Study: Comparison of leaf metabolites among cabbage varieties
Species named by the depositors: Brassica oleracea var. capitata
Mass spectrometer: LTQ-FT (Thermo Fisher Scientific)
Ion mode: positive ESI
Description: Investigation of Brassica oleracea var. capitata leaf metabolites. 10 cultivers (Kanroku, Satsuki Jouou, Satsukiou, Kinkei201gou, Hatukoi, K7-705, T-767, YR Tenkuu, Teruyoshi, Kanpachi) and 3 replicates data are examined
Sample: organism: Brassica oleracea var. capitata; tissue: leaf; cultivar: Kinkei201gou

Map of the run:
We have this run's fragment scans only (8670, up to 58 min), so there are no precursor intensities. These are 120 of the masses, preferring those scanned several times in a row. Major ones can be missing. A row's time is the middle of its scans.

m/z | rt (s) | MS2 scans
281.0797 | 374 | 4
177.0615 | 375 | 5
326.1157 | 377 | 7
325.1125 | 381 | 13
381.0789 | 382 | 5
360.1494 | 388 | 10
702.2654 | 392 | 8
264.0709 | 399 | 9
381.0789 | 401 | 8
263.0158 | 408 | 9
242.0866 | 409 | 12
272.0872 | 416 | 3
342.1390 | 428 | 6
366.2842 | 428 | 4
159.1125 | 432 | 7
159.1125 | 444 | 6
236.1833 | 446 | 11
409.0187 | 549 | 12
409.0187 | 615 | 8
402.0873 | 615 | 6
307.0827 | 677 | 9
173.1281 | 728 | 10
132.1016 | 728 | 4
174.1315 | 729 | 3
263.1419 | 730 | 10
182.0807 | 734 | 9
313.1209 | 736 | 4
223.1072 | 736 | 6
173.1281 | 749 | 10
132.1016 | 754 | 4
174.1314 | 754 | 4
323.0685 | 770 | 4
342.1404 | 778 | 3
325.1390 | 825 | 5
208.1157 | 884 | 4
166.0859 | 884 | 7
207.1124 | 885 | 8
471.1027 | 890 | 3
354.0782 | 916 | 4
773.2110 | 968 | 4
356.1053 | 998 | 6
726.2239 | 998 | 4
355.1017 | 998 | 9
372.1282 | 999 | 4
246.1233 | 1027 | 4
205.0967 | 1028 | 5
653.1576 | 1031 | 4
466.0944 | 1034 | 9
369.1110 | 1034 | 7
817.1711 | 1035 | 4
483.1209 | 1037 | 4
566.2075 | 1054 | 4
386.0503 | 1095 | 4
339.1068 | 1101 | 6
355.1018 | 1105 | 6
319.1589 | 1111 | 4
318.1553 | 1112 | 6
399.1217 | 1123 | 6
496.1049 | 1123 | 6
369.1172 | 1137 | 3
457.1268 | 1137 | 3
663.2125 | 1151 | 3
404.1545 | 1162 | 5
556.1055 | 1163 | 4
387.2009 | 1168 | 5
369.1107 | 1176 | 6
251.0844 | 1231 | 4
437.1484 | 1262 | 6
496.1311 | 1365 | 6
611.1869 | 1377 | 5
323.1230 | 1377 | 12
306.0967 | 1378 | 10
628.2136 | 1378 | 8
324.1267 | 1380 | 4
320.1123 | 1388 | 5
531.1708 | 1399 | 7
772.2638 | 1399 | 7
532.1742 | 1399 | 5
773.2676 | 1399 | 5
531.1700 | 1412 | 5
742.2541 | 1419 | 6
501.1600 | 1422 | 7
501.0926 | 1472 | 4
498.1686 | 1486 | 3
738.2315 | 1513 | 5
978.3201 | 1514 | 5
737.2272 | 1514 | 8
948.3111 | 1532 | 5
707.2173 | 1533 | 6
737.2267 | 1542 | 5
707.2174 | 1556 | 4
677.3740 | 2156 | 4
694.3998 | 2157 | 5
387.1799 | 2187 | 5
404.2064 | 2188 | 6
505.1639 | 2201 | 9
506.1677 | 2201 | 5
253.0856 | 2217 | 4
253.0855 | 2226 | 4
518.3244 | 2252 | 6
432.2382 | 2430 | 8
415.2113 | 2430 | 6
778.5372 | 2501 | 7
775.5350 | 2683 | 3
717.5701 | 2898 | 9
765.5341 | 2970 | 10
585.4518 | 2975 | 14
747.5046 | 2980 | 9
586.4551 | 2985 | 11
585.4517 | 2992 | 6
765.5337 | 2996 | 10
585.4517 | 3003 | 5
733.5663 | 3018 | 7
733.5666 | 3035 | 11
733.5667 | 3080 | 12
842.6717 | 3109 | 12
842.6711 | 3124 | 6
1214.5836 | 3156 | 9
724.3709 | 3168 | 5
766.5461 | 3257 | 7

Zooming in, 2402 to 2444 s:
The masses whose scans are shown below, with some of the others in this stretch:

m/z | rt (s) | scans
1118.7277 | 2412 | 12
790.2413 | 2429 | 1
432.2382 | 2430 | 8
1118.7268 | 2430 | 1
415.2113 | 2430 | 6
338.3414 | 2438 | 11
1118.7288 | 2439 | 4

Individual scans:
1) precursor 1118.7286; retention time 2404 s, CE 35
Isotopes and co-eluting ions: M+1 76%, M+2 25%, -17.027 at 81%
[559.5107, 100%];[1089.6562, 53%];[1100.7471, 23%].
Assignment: Best ion formula, uncertain: C60H96N9O11+. This ion alone may not settle the call. Much of the strong signal is not assigned to this ion.

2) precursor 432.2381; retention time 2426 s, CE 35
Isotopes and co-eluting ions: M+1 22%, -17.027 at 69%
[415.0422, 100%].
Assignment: Reads as siloxane background ion. Estimated probability 0.95.

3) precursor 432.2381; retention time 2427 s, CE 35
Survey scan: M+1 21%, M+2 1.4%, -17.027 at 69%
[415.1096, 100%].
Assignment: Best ion formula, uncertain: C24H34NO6+. A better scan would help confirm this. Much of the strong signal is not assigned to this ion.

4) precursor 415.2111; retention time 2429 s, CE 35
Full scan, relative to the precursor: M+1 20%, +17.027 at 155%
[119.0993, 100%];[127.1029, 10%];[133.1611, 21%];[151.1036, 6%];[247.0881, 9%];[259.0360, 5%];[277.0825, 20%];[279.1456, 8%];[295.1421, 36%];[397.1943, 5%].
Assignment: Best ion formula, uncertain: C24H31O6+. This ion alone may not settle the call. Much of the strong signal is not assigned to this ion.

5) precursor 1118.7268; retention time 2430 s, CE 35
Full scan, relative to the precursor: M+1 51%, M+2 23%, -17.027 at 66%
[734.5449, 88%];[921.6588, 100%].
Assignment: Best ion formula, uncertain: C60H96N9O11+. This ion alone may not settle the call. Estimated probability 0.64.

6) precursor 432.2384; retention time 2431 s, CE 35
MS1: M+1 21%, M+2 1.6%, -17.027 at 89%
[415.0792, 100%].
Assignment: Best ion formula, uncertain: C24H34NO6+. A better scan would help confirm this. Much of the strong signal is not assigned to this ion.

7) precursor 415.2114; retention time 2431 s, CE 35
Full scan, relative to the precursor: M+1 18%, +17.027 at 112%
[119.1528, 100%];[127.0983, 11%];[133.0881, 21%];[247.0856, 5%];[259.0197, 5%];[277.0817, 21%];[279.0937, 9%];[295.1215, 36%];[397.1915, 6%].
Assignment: Best ion formula, uncertain: C24H31O6+. This ion alone may not settle the call. Much of the strong signal is not assigned to this ion.

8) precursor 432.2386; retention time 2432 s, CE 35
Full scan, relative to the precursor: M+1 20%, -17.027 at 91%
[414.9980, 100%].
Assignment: Best ion formula, uncertain: C24H34NO6+. A better scan would help confirm this. Much of the strong signal is not assigned to this ion.

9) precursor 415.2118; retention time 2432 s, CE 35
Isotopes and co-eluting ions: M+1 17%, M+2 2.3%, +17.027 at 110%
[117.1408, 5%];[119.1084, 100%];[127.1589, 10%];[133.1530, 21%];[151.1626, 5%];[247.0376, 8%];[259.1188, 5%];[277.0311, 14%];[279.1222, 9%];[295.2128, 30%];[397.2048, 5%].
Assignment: Best ion formula, uncertain: C24H31O6+. This ion alone may not settle the call. Much of the strong signal is not assigned to this ion.

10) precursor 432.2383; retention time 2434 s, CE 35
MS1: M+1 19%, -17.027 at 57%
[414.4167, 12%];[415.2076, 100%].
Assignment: Best ion formula, uncertain: C24H34NO6+. A better scan would help confirm this. Estimated probability 0.82.
Annotated peaks:
  m/z 415.2076 C24H31O6+ loss of NH3

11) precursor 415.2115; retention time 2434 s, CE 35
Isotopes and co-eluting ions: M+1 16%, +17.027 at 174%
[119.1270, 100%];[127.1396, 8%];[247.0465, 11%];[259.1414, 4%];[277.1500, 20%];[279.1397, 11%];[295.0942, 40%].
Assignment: Best ion formula, uncertain: C24H31O6+. This ion alone may not settle the call. Much of the strong signal is not assigned to this ion.

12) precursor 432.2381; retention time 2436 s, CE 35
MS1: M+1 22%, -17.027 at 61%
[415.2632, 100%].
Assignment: Best ion formula, uncertain: C24H34NO6+. A better scan would help confirm this. Much of the strong signal is not assigned to this ion.

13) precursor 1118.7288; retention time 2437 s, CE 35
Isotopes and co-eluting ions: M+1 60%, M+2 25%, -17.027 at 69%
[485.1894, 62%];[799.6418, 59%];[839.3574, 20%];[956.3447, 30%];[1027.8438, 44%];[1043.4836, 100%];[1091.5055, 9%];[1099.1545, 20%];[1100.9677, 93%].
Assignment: Best ion formula, uncertain: C60H96N9O11+. This ion alone may not settle the call. Much of the strong signal is not assigned to this ion.

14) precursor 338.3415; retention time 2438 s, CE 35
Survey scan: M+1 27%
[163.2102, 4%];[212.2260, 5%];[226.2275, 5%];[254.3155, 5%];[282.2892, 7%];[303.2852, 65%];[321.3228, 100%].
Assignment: Best ion formula, uncertain: C22H44NO+. The call may need more than this one scan. Much of the strong signal is not assigned to this ion.

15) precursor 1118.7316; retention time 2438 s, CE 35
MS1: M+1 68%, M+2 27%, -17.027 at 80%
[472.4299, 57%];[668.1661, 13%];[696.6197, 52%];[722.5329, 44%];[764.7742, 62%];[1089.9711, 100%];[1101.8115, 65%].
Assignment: Best ion formula, uncertain: C60H96N9O11+. This ion alone may not settle the call. Much of the strong signal is not assigned to this ion.

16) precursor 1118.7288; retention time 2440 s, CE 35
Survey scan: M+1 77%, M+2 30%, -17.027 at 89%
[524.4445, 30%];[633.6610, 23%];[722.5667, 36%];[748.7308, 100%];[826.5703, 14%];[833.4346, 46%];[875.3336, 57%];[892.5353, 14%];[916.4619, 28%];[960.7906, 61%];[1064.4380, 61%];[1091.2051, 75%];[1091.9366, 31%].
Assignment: Best ion formula, uncertain: C60H96N9O11+. This ion alone may not settle the call. Much of the strong signal is not assigned to this ion.

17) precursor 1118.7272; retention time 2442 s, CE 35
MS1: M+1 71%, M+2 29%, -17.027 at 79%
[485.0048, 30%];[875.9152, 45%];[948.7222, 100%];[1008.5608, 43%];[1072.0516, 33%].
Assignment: Best ion formula, uncertain: C60H96N9O11+. This ion alone may not settle the call.

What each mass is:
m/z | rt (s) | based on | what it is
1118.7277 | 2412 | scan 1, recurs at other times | tentatively C60H96N9O11+ (the spectrum may be mixed) (perhaps background, or a peak's tail)
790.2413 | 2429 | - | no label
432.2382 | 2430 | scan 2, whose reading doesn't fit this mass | no label
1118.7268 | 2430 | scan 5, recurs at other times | tentatively C60H96N9O11+ (perhaps background, or a peak's tail)
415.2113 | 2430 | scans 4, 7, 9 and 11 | tentatively C24H31O6+ (the spectrum may be mixed)
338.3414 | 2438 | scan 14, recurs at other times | tentatively C22H44NO+ (the spectrum may be mixed) (perhaps background, or a peak's tail)
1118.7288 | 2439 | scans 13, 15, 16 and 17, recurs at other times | tentatively C60H96N9O11+ (the spectrum may be mixed) (perhaps background, or a peak's tail)